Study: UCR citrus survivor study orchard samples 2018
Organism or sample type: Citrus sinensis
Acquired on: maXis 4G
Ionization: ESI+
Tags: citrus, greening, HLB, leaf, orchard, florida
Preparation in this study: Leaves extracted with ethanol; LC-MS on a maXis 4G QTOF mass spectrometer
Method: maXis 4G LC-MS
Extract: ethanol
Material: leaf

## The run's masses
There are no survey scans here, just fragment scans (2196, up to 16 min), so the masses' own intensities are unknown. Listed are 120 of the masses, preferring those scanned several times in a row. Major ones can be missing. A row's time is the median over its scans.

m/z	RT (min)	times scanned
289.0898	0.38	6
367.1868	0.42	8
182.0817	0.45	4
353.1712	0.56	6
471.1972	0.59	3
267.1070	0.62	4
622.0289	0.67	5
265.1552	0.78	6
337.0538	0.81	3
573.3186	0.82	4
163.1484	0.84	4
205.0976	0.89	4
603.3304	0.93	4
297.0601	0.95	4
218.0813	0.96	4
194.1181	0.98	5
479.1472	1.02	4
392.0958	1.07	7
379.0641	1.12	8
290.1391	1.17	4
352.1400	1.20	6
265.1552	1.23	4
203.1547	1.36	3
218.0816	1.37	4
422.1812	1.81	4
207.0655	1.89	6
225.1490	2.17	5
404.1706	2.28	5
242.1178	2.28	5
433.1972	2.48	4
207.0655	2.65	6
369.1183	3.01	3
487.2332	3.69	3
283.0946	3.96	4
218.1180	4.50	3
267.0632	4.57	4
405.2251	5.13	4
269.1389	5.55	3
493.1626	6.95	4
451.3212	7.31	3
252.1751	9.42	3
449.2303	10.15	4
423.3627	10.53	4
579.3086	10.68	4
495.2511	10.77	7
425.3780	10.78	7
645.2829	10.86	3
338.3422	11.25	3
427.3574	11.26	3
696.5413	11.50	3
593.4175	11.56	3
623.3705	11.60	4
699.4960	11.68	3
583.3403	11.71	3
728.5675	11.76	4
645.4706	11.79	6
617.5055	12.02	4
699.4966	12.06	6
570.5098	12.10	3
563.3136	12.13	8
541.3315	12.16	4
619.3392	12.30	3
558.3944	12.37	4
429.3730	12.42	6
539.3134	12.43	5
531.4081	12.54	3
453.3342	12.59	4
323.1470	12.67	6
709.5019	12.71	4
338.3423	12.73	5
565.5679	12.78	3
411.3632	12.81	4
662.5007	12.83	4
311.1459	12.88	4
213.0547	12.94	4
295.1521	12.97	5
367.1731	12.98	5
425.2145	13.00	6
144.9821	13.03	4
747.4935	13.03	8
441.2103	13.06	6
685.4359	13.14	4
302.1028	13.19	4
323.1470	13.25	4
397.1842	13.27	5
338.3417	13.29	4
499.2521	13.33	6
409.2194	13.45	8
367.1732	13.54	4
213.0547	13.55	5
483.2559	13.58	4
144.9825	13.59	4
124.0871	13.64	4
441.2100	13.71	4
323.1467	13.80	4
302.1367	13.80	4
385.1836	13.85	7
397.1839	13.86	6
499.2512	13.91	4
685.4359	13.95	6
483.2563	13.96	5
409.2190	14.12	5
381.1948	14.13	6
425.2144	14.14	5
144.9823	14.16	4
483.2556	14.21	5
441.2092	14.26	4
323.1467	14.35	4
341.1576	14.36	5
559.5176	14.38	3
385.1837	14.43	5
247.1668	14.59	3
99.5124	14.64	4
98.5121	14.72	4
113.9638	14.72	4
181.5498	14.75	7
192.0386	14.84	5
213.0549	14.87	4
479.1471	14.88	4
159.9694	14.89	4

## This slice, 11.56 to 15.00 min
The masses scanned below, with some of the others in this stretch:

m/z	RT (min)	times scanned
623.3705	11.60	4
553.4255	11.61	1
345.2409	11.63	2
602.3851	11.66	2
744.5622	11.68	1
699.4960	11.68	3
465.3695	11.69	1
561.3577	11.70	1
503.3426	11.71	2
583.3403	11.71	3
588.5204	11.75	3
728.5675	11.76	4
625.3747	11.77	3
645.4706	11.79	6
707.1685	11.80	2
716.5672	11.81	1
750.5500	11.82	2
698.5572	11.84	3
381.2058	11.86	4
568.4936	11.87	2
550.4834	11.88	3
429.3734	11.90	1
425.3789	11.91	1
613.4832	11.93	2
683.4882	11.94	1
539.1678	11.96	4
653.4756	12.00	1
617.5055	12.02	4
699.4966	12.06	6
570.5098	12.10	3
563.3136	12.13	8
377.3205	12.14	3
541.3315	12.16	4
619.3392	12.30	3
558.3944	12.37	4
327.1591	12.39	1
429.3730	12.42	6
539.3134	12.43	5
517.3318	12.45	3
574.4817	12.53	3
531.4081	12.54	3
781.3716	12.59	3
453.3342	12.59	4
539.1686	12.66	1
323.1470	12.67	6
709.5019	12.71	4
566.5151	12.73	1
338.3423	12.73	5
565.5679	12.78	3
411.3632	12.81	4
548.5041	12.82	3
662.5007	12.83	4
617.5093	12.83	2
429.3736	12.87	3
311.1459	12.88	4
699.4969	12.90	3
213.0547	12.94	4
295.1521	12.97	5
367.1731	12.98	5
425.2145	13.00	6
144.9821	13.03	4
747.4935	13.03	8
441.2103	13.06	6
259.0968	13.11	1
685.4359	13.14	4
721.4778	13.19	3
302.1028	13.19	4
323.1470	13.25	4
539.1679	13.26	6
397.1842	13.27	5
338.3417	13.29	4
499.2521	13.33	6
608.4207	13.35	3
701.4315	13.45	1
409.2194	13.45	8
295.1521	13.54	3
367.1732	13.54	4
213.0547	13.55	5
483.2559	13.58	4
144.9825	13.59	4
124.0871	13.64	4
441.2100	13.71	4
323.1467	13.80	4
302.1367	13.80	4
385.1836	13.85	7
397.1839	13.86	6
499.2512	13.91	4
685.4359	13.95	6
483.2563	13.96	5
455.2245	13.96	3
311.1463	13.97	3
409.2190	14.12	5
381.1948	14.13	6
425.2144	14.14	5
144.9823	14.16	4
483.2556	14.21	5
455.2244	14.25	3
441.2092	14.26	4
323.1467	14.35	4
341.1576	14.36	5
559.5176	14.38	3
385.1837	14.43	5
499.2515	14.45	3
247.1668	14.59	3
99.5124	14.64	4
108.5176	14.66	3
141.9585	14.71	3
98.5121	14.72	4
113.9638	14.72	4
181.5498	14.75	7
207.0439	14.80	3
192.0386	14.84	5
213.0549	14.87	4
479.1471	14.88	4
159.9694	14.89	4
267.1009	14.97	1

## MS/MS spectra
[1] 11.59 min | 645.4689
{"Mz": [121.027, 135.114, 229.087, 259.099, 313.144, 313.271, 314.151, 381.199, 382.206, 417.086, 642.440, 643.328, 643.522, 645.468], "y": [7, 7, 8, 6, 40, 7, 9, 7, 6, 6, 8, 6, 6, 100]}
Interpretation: Ion formula probably C37H66NaO7+. This scan alone may not settle the call.

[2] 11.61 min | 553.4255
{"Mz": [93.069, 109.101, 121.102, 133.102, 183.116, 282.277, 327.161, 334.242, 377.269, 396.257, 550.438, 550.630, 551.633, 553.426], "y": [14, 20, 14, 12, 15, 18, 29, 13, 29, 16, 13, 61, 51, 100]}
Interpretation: Ion formula probably C36H57O4+.

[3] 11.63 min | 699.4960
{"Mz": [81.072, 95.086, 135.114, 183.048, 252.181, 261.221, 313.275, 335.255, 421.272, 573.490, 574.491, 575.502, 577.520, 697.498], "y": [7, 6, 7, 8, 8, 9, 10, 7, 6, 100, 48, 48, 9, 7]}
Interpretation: CCC=CCC=CCC=CCCCCCCCC(=O)OC(COC(=O)CCCCCCCCCCCCCCC)COP(=O)(O)OCC or a close isomer (C39H71O8P, [M+H]+). Confidence 0.94. Class: Glycerophospholipids.
Annotated peaks:
- 95.086: C7H11+
- 261.221: C18H29O+
- 313.275: C19H37O3+
- 421.272: C21H42O6P+
- 573.490: C37H65O4+ loss of C2H7O4P
- 577.520: C37H69O4+ loss of C2H3O4P
Possible structures for C39H71O8P [M+H]+ (probability):
- CCC=CCC=CCC=CCCCCCCCC(=O)OC(COC(=O)CCCCCCCCCCCCCCC)COP(=O)(O)OCC (39%)
- CCCCC=CCC=CCCCCCCCC(=O)OC(COC(=O)CCCCCCCC=CCCCCCCC)COP(=O)(O)OCC (4%)
- CCC=CCC=CCC=CCCCCCCCC(=O)OCC(COP(=O)(O)OCC)OC(=O)CCCCCCCCCCCCCCC (in silico) (3%)
- not listed (54%)

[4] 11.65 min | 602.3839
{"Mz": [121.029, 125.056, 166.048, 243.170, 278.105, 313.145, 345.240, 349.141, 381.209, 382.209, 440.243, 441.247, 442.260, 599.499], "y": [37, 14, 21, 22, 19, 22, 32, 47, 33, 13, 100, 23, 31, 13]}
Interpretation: No formula scored well. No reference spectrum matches.

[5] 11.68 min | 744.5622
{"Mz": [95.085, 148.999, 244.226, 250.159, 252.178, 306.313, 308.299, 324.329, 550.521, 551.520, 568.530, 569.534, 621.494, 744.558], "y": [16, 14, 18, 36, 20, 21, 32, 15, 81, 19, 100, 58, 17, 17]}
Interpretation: Composition C41H78NO10+; not identified further. Confidence 0.93.
Annotated peaks:
- 95.085: C7H11+
- 250.159: C18H20N+
- 550.521: C35H68NO3+ loss of C6H10O7
- 551.520: C39H67O+
- 568.530: C35H70NO4+ loss of C6H8O6
- 621.494: C34H69O9+ loss of C7H9NO
- 744.558: C41H78NO10+ precursor

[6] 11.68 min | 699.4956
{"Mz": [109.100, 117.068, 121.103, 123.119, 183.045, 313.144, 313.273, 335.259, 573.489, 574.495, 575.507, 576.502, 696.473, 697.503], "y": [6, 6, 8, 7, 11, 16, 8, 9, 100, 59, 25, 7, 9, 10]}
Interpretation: CCC=CCC=CCC=CCCCCCCCC(=O)OC(COC(=O)CCCCCCCCCCCCCCC)COP(=O)(O)OCC or a close isomer (C39H71O8P, [M+H]+). Confidence 0.93. Class: Glycerophospholipids.
Annotated peaks:
- 183.045: C12H7O2+
- 313.144: C19H21O4+
- 335.259: C21H35O3+
- 573.489: C37H65O4+ loss of C2H7O4P
- 574.495: C37H66O4+•
Possible structures for C39H71O8P [M+H]+ (probability):
- CCC=CCC=CCC=CCCCCCCCC(=O)OC(COC(=O)CCCCCCCCCCCCCCC)COP(=O)(O)OCC (39%)
- CCCCC=CCC=CCCCCCCCC(=O)OC(COC(=O)CCCCCCCC=CCCCCCCC)COP(=O)(O)OCC (4%)
- CCC=CCC=CCC=CCCCCCCCC(=O)OCC(COP(=O)(O)OCC)OC(=O)CCCCCCCCCCCCCCC (in silico) (3%)
- not listed (54%)

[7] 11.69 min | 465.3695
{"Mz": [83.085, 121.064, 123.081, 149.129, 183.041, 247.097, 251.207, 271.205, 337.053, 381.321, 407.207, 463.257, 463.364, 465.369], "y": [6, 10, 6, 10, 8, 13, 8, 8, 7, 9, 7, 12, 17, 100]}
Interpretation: Small ions: 149.129 C6H17N2O2+, 123.081 C8H11O+, 83.085 C6H11+. No formula scored well. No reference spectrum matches.

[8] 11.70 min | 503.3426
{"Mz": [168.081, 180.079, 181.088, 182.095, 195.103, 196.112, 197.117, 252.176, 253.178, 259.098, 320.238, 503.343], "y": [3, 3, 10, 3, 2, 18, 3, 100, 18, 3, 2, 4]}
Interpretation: Ion formula probably C36H43N2+. This scan alone may not settle the call. Confidence 0.73.
Annotated peaks:
- 196.112: C14H14N+
- 252.176: C18H22N+
- 503.343: C36H43N2+ precursor

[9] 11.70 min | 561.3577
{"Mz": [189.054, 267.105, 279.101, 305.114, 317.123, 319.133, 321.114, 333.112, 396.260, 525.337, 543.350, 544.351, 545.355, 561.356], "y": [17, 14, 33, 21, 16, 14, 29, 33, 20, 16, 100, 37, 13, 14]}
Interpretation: Ion formula probably C36H49O5+. Confidence 0.60.
Annotated peaks:
- 189.054: C11H9O3+
- 279.101: C18H15O3+
- 319.133: C21H19O3+
- 333.112: C21H17O4+
- 525.337: C36H45O3+ loss of 2 H2O
- 543.350: C36H47O4+ loss of H2O
- 561.356: C36H49O5+ precursor

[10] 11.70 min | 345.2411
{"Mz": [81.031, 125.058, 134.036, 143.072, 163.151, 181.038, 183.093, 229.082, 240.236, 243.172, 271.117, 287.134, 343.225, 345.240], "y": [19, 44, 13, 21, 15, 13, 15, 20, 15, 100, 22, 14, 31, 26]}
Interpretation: Ion formula probably C20H34NaO3+. This scan alone may not settle the call.

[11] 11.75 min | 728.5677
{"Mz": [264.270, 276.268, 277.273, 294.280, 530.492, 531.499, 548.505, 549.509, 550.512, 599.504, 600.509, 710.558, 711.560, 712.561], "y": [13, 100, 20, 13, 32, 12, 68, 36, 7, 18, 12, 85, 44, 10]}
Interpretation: Lipid HexCer 35:2;O3 (C41H77NO9, [M+H]+); chains and positions are not fixed. Confidence 0.97.
Annotated peaks:
- 264.270: C18H34N+
- 276.268: C19H34N+
- 294.280: C19H36NO+
- 530.492: C35H64NO2+ loss of C6H14O7
- 531.499: C32H67O5+ loss of C9H11NO4
- 548.505: C35H66NO3+ loss of C6H12O6
- 599.504: C39H67O4+
- 710.558: C41H76NO8+ loss of H2O

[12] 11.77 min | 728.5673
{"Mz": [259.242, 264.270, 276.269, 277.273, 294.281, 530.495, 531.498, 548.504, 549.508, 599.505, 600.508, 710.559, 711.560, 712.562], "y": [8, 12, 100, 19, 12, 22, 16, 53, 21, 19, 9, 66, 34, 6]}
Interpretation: Lipid HexCer 35:2;O3 (C41H77NO9, [M+H]+); chains and positions are not fixed. Confidence 0.97.
Annotated peaks:
- 259.242: C19H31+
- 264.270: C18H34N+
- 276.269: C19H34N+
- 530.495: C35H64NO2+ loss of C6H14O7
- 531.498: C32H67O5+ loss of C9H11NO4
- 548.504: C35H66NO3+ loss of C6H12O6
- 599.505: C39H67O4+
- 710.559: C41H76NO8+ loss of H2O

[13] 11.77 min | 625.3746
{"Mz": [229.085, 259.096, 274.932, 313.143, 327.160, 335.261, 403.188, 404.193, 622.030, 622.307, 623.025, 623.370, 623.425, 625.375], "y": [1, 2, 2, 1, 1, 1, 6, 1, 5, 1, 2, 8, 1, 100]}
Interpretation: No formula scored well. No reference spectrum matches.

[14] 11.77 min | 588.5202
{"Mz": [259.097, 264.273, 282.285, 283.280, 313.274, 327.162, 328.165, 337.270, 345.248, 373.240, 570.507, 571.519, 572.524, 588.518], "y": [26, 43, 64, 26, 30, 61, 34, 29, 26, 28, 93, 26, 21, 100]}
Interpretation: Ion formula probably C34H70NO6+.

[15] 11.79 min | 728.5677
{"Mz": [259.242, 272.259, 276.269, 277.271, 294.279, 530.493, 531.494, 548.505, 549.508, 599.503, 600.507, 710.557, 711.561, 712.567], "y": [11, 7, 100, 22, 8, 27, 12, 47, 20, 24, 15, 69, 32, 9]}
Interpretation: Lipid HexCer 35:2;O3 (C41H77NO9, [M+H]+); chains and positions are not fixed. Confidence 0.96.
Annotated peaks:
- 259.242: C19H31+
- 272.259: C16H34NO2+
- 276.269: C19H34N+
- 294.279: C19H36NO+
- 530.493: C35H64NO2+ loss of C6H14O7
- 548.505: C35H66NO3+ loss of C6H12O6
- 599.503: C39H67O4+
- 710.557: C41H76NO8+ loss of H2O

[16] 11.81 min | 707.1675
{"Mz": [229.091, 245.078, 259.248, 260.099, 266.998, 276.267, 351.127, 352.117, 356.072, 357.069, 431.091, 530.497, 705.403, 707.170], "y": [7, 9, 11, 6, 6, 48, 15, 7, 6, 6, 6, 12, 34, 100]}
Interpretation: No formula scored well. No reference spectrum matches.

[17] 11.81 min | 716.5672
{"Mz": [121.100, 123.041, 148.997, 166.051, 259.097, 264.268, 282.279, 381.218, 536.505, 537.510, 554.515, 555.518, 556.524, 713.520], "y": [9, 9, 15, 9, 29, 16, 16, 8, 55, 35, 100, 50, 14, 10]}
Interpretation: Lipid HexCer 34:0;O4 (C40H79NO10, [M+H-H2O]+); chains and positions are not fixed. Confidence 0.90.
Annotated peaks:
- 259.097: C15H15O4+
- 264.268: C18H34N+
- 282.279: C18H36NO+
- 536.505: C34H66NO3+ loss of C6H12O6
- 554.515: C34H68NO4+ loss of C6H10O5

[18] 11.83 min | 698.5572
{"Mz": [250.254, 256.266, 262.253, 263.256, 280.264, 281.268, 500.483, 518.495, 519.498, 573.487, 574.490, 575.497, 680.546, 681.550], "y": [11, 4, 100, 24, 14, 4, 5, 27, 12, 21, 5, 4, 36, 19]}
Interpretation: C40H76NO8+; most likely C40H75NO8 as [M+H]+. No structure assigned. Confidence 0.96. Class: Sphingolipids.
Annotated peaks:
- 250.254: C17H32N+
- 262.253: C18H32N+
- 280.264: C18H34NO+
- 500.483: C34H62NO+ loss of C6H14O7
- 518.495: C34H64NO2+ loss of C6H12O6
- 573.487: C37H65O4+
- 680.546: C40H74NO7+ loss of H2O

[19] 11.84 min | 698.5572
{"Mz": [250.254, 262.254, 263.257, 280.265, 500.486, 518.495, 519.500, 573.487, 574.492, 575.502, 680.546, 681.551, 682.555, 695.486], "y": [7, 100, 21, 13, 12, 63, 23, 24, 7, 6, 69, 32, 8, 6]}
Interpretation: C40H76NO8+; most likely C40H75NO8 as [M+H]+. No structure assigned. Confidence 0.96. Class: Sphingolipids.
Annotated peaks:
- 262.254: C18H32N+
- 280.265: C18H34NO+
- 518.495: C34H64NO2+ loss of C6H12O6
- 573.487: C37H65O4+
- 680.546: C40H74NO7+ loss of H2O

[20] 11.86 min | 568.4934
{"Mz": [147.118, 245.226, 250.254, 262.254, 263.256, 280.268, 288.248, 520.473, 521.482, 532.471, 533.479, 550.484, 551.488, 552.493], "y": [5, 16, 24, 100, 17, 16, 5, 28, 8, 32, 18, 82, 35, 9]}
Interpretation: Tentatively the lipid Cer 34:2;O4 (C34H65NO5, [M+H]+). Confidence 0.79.
Annotated peaks:
- 245.226: C18H29+
- 250.254: C17H32N+
- 262.254: C18H32N+
- 520.473: C33H62NO3+ loss of CH4O2
- 532.471: C34H62NO3+ loss of 2 H2O
- 533.479: C34H63NO3+•
- 550.484: C34H64NO4+ loss of H2O

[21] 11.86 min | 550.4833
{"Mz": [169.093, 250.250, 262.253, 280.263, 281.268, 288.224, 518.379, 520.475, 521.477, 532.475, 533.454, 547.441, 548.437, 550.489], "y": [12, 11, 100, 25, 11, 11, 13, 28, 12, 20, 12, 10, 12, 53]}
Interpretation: Formula candidates: C34H64NO4+ 0.61. If C34H64NO4+: assigned product ions: 532.475 C34H62NO3+, 520.475 C33H62NO3+, 262.253 C18H32N+. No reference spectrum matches.

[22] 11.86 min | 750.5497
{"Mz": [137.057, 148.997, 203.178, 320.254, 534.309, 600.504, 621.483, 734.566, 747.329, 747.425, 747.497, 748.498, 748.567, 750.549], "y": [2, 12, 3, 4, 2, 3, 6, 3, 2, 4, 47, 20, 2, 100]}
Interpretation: Comes out with scan 11, and the two masses fit one molecule, C41H77NO9, as [M+H]+ there and [M+Na]+ here. The ion is then C41H77NNaO9+.

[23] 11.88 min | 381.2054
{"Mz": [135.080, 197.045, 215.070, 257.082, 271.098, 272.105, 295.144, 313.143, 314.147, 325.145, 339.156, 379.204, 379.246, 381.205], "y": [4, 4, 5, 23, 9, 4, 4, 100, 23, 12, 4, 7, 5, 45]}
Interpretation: Ion formula probably C22H30NaO4+. This scan alone may not settle the call.

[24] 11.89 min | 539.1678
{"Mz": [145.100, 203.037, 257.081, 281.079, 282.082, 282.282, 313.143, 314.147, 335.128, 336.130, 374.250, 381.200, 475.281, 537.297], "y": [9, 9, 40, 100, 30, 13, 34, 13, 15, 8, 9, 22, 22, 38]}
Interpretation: Ion formula probably C30H28NaO8+. Confidence 0.74.
Annotated peaks:
- 145.100: C11H13+
- 257.081: C15H13O4+
- 281.079: C15H14NaO4+
- 313.143: C19H21O4+
- 335.128: C21H19O4+

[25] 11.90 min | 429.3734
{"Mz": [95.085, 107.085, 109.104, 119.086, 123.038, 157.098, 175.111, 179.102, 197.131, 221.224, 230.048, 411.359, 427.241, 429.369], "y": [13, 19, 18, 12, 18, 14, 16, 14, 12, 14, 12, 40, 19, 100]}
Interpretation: Small ions: 119.086 C9H11+, 107.085 C8H11+. No formula scored well. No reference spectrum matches.

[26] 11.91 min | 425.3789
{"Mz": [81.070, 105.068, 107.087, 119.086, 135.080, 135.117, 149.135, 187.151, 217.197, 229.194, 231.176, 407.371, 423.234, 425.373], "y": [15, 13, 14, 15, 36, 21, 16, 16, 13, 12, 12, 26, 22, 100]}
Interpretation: Small ions: 135.117 C10H15+, 135.080 C9H11O+, 81.070 C6H9+. No formula scored well. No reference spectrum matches.

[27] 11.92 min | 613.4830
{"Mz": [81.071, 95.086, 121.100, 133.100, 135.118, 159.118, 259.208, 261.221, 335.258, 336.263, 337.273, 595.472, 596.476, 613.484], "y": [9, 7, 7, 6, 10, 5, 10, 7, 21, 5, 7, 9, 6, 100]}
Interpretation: Composition C39H65O5+; not identified further. This scan alone may not settle the call.

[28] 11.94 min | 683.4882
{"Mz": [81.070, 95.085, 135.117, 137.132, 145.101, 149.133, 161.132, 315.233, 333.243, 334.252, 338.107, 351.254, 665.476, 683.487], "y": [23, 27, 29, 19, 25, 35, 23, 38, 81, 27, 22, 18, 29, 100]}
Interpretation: Precursor loses H2O to 665.476. Small ions: 161.132 C12H17+, 149.133 C11H17+, 145.101 C11H13+, 137.132 C10H17+, 135.117 C10H15+, 95.085 C7H11+, 81.070 C6H9+. Formula candidates: C40H68NaO7+ 0.17. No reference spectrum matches.

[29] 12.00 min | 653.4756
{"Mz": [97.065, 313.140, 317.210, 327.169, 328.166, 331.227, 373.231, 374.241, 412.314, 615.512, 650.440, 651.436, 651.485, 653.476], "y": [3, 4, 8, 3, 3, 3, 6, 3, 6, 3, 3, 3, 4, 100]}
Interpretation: Small ions: 97.065 C6H9O+. No formula scored well. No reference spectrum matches.

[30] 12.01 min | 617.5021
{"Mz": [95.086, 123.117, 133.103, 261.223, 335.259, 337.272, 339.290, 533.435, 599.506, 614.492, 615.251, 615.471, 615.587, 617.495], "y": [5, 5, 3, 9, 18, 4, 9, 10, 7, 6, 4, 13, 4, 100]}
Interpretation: Small ions: 123.117 C9H15+, 95.086 C7H11+. No formula scored well. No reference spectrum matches.

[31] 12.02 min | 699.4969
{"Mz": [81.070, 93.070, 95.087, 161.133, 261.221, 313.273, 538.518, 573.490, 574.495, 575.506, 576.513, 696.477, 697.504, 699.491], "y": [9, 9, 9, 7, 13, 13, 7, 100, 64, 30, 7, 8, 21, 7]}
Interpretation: CCC=CCC=CCC=CCCCCCCCC(=O)OC(COC(=O)CCCCCCCCCCCCCCC)COP(=O)(O)OCC or a close isomer (C39H71O8P, [M+H]+). Confidence 0.92. Class: Glycerophospholipids.
Annotated peaks:
- 81.070: C6H9+
- 93.070: C7H9+
- 161.133: C12H17+
- 261.221: C18H29O+
- 573.490: C37H65O4+ loss of C2H7O4P
- 574.495: C37H66O4+•
- 575.506: C37H67O4+ loss of C2H5O4P
- 699.491: C39H72O8P+ precursor
Possible structures for C39H71O8P [M+H]+ (probability):
- CCC=CCC=CCC=CCCCCCCCC(=O)OC(COC(=O)CCCCCCCCCCCCCCC)COP(=O)(O)OCC (38%)
- CCCCC=CCC=CCCCCCCCC(=O)OC(COC(=O)CCCCCCCC=CCCCCCCC)COP(=O)(O)OCC (4%)
- CCC=CCC=CCC=CCCCCCCCC(=O)OCC(COP(=O)(O)OCC)OC(=O)CCCCCCCCCCCCCCC (in silico) (3%)
- not listed (55%)

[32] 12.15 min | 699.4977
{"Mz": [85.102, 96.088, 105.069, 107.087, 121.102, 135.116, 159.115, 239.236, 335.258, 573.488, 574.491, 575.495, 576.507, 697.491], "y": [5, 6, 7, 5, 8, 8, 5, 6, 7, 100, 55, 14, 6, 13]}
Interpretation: C39H72O8P+; most likely C39H71O8P as [M+H]+. No structure assigned. Confidence 0.92. Class: Glycerophospholipids.
Annotated peaks:
- 85.102: C6H13+
- 105.069: C8H9+
- 107.087: C8H11+
- 121.102: C9H13+
- 135.116: C10H15+
- 239.236: C16H31O+
- 335.258: C21H35O3+
- 573.488: C37H65O4+ loss of C2H7O4P

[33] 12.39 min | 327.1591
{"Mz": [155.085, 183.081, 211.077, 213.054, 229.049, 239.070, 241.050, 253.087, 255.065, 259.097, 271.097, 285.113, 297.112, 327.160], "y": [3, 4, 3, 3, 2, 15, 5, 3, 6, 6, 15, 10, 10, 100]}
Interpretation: C20H23O4+; most likely C20H22O4 as [M+H]+. No structure assigned. Confidence 0.99.
Annotated peaks:
- 183.081: C13H11O+ loss of C7H12O3
- 211.077: C14H11O2+ loss of C6H12O2
- 213.054: C13H9O3+ loss of C7H14O
- 229.049: C13H9O4+ loss of C7H14
- 239.070: C15H11O3+ loss of C5H12O
- 241.050: C14H9O4+ loss of C6H14
- 253.087: C16H13O3+ loss of C4H10O
- 255.065: C15H11O4+ loss of C5H12
- 259.097: C15H15O4+ loss of C5H8
- 271.097: C16H15O4+ loss of C4H8
- 285.113: C17H17O4+ loss of C3H6
- 297.112: C18H17O4+ loss of C2H6
- 327.160: C20H23O4+ precursor
Possible structures for C20H22O4 [M+H]+ (probability):
- Dentatin, C=CC(C)(C)c1c2c(c(OC)c3ccc(=O)oc13)C=CC(C)(C)O2 (29%)
- C=CC(C)(C)c1c(OC)c2c(c3ccc(=O)oc13)OC(C)(C)C=C2 (17%)
- not listed (54%)

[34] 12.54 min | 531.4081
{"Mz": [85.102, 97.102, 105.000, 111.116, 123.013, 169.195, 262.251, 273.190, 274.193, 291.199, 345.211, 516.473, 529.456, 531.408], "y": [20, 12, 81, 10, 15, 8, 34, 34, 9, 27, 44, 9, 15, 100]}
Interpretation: C30H59O5S+; most likely C30H58O5S as [M+H]+. No structure assigned. Confidence 0.94. Class: Carboxylic acids and derivatives.
Annotated peaks:
- 85.102: C6H13+
- 97.102: C7H13+
- 105.000: C3H5O2S+
- 169.195: C12H25+
- 291.199: C15H31O3S+
- 345.211: C18H33O4S+ loss of C12H26O
- 531.408: C30H59O5S+ precursor
Possible structures for C30H58O5S [M+H]+ (probability):
- Didodecyl 3,3'-sulphinylbispropionate, CCCCCCCCCCCCOC(=O)CC[S+]([O-])CCC(=O)OCCCCCCCCCCCC (21%)
- CCCCCCCCCCCCOC(=O)CCSCCC(=O)OCCCCCCC(O)CCCCC (12%)
- not listed (67%)

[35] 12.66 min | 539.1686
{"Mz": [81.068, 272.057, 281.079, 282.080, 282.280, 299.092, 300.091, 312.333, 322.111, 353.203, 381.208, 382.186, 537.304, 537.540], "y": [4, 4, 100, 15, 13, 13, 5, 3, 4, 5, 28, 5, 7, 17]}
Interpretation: Composition C30H28NaO8+; not identified further. Confidence 0.96.
Annotated peaks:
- 281.079: C15H14NaO4+
- 299.092: C17H15O5+

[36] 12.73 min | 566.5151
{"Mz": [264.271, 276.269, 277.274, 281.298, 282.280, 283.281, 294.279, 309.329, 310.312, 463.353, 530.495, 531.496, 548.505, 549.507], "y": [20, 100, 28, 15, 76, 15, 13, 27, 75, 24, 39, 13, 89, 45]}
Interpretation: C35H68NO4+; most likely C35H67NO4 as [M+H]+. No structure assigned. Confidence 0.98.
Annotated peaks:
- 276.269: C19H34N+
- 282.280: C18H36NO+
- 294.279: C19H36NO+
- 530.495: C35H64NO2+ loss of 2 H2O
- 548.505: C35H66NO3+ loss of H2O

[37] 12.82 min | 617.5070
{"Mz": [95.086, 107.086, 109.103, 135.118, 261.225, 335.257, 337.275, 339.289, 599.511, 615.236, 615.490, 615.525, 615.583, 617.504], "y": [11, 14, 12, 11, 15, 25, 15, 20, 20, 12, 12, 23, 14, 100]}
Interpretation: Small ions: 95.086 C7H11+. No formula scored well. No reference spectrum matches.

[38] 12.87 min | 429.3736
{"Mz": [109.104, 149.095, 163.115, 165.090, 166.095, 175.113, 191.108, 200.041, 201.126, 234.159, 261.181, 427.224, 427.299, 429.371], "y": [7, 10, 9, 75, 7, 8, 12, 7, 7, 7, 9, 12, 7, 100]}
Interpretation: Composition C29H49O2+; not identified further. Confidence 0.98.
Annotated peaks:
- 165.090: C10H13O2+
- 429.371: C29H49O2+ precursor

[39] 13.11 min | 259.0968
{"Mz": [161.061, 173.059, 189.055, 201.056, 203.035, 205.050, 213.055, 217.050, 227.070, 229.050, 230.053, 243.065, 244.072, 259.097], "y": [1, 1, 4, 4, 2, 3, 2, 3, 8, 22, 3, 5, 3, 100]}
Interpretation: C15H15O4+; most likely C15H14O4 as [M+H]+. No structure assigned. Confidence 0.91. Class: Coumarins and derivatives.
Annotated peaks:
- 161.061: C10H9O2+ loss of C5H6O2
- 189.055: C11H9O3+ loss of C4H6O
- 201.056: C12H9O3+ loss of C3H6O
- 203.035: C11H7O4+ loss of C4H8
- 205.050: C11H9O4+ loss of C4H6
- 213.055: C13H9O3+ loss of C2H6O
- 217.050: C12H9O4+ loss of C3H6
- 227.070: C14H11O3+ loss of CH4O
- 229.050: C13H9O4+ loss of C2H6
- 243.065: C14H11O4+ loss of CH4
- 259.097: C15H15O4+ precursor
Possible structures for C15H14O4 [M+H]+ (probability):
- Xanthoxyletin, COc1c2c(cc3oc(=O)ccc13)OC(C)(C)C=C2 (24%)
- 5-Methoxyseselin, COc1cc2c(c3oc(=O)ccc13)C=CC(C)(C)O2 (7%)
- not listed (69%)

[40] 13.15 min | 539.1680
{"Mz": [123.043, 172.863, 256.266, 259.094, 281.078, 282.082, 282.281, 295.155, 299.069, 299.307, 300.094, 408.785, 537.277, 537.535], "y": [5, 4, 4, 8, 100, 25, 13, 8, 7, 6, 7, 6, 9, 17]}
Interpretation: Composition C30H28NaO8+; not identified further. Confidence 0.92.
Annotated peaks:
- 123.043: C7H7O2+
- 259.094: C13H16NaO4+
- 281.078: C15H14NaO4+
- 299.069: C18H12NaO3+

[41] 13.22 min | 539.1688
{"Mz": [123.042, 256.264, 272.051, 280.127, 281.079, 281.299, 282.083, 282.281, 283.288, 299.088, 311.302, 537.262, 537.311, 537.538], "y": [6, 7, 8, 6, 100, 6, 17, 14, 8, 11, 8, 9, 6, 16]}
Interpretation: Composition C30H28NaO8+; not identified further. Confidence 0.98.
Annotated peaks:
- 123.042: C5H8NaO2+
- 281.079: C15H14NaO4+

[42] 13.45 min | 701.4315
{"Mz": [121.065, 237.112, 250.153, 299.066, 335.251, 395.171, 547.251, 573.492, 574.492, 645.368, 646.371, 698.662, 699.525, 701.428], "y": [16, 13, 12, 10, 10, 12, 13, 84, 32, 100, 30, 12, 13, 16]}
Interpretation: Precursor loses C4H8 to 645.368. Small ions: 121.065 C8H9O+. No formula scored well. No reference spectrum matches.

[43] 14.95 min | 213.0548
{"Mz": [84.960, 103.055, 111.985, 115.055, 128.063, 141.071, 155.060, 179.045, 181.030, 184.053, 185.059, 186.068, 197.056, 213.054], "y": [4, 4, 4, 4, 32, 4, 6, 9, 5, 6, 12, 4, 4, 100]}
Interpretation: Composition C13H9O3+; not identified further. Confidence 0.92.
Annotated peaks:
- 128.063: C10H8+•
- 184.053: C12H8O2+•
- 185.059: C12H9O2+ loss of CO
- 213.054: C13H9O3+ precursor
Possible structures for C13H8O3 [M+H]+ (probability):
- 3H-benzo[f]chromene-9,10-dione, O=C1C=Cc2ccc3c(c2C1=O)C=CCO3 (20%)
- 3-(2H-chromen-2-yl)cyclobut-3-ene-1,2-dione, O=c1cc(C2C=Cc3ccccc3O2)c1=O (3%)
- not listed (77%)

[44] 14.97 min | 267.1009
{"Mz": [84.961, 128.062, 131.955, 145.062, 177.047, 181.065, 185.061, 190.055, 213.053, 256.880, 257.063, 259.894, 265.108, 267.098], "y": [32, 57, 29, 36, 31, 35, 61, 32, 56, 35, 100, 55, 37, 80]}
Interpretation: Ion formula probably C15H16NaO3+. This ion alone may not settle the call. Much of the strong signal is not assigned to this ion.

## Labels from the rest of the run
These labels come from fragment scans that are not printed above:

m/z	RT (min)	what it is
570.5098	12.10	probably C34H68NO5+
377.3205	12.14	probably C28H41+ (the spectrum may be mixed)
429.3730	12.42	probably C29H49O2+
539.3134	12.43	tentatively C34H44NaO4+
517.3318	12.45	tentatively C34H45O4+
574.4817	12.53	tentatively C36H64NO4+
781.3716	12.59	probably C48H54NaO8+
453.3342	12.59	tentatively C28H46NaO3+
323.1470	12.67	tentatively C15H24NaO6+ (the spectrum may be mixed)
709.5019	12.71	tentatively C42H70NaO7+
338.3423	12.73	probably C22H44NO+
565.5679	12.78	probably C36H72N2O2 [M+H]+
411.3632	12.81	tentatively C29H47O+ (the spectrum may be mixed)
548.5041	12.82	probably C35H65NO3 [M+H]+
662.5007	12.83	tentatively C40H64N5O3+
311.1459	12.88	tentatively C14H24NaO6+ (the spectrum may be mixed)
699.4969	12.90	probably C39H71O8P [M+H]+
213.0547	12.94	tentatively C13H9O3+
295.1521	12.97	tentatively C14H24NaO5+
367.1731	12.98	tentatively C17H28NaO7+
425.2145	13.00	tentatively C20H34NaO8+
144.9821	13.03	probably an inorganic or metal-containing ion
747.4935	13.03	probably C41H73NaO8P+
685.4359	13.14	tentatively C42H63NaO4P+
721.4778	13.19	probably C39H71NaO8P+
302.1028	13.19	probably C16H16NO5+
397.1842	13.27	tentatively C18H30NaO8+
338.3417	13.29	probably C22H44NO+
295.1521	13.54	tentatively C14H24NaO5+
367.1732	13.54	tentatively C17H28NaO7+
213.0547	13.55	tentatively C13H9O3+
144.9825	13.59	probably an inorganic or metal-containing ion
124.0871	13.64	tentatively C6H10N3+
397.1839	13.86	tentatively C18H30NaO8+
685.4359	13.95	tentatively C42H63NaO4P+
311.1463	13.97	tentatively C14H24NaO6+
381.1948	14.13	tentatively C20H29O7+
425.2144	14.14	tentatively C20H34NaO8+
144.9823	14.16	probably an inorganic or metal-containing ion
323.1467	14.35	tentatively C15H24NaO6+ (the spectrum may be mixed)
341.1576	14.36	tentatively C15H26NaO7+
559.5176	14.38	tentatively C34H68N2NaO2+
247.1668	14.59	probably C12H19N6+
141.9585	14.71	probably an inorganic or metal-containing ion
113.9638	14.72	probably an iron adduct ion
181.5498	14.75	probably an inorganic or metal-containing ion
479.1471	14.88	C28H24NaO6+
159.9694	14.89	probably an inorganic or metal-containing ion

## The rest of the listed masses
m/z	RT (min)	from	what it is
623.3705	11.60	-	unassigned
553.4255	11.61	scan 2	tentatively C36H57O4+
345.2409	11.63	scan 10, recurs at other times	tentatively C20H34NaO3+ (perhaps background, or a peak's tail)
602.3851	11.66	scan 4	unassigned
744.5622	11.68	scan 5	C41H78NO10+
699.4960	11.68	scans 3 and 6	CCC=CCC=CCC=CCCCCCCCC(=O)OC(COC(=O)CCCCCCCCCCCCCCC)COP(=O)(O)OCC or an isomer, C39H71O8P [M+H]+
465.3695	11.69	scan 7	unassigned
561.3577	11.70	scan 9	tentatively C36H49O5+
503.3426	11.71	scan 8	tentatively C36H43N2+
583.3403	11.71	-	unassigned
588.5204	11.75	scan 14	tentatively C34H70NO6+
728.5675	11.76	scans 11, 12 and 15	HexCer 35:2;O3, C41H77NO9 [M+H]+
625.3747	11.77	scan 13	unassigned
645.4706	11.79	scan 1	tentatively C37H66NaO7+
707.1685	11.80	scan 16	unassigned
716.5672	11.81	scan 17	HexCer 34:0;O4, C40H79NO10 [M+H-H2O]+
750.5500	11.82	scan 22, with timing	probably [M+Na]+ of the molecule that gives 728.5675 (HexCer 35:2;O3)
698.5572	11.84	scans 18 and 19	probably C40H75NO8 [M+H]+
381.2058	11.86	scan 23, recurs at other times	tentatively C22H30NaO4+ (perhaps background, or a peak's tail)
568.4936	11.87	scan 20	tentatively Cer 34:2;O4, C34H65NO5 [M+H]+
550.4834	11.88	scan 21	unassigned
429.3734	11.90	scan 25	unassigned
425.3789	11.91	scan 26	unassigned
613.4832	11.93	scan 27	probably C39H65O5+
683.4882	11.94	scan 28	unassigned
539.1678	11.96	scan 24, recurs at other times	tentatively C30H28NaO8+ (perhaps background, or a peak's tail)
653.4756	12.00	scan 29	unassigned
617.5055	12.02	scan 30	unassigned
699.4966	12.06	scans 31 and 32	CCC=CCC=CCC=CCCCCCCCC(=O)OC(COC(=O)CCCCCCCCCCCCCCC)COP(=O)(O)OCC or an isomer, C39H71O8P [M+H]+
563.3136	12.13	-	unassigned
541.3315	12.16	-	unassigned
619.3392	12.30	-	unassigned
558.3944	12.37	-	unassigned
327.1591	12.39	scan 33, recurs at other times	probably C20H22O4 [M+H]+ (perhaps background, or a peak's tail)
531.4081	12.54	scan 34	probably C30H58O5S [M+H]+
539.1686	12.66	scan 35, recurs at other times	C30H28NaO8+ (perhaps background, or a peak's tail)
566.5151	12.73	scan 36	probably C35H67NO4 [M+H]+
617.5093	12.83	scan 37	unassigned
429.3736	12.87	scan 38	C29H49O2+
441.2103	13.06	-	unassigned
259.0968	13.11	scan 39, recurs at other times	probably C15H14O4 [M+H]+ (perhaps background, or a peak's tail)
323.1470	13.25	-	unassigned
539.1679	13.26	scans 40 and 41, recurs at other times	C30H28NaO8+ (perhaps background, or a peak's tail)
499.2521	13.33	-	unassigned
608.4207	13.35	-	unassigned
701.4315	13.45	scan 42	unassigned
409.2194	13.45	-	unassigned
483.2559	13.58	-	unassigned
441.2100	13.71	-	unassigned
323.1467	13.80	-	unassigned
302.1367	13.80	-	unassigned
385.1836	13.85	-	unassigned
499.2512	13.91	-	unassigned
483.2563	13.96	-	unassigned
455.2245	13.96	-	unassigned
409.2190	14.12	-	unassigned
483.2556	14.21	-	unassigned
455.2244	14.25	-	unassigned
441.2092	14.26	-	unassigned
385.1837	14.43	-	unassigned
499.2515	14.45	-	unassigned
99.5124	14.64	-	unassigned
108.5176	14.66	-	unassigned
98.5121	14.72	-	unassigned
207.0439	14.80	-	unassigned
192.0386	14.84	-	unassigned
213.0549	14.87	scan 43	C13H9O3+
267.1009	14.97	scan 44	tentatively C15H16NaO3+ (the spectrum may be mixed)

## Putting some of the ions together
- At 11.76 min, 2 masses probably come from one molecule, HexCer 35:2;O3 (C41H77NO9): 728.5675 [M+H]+ and 750.5500 [M+Na]+.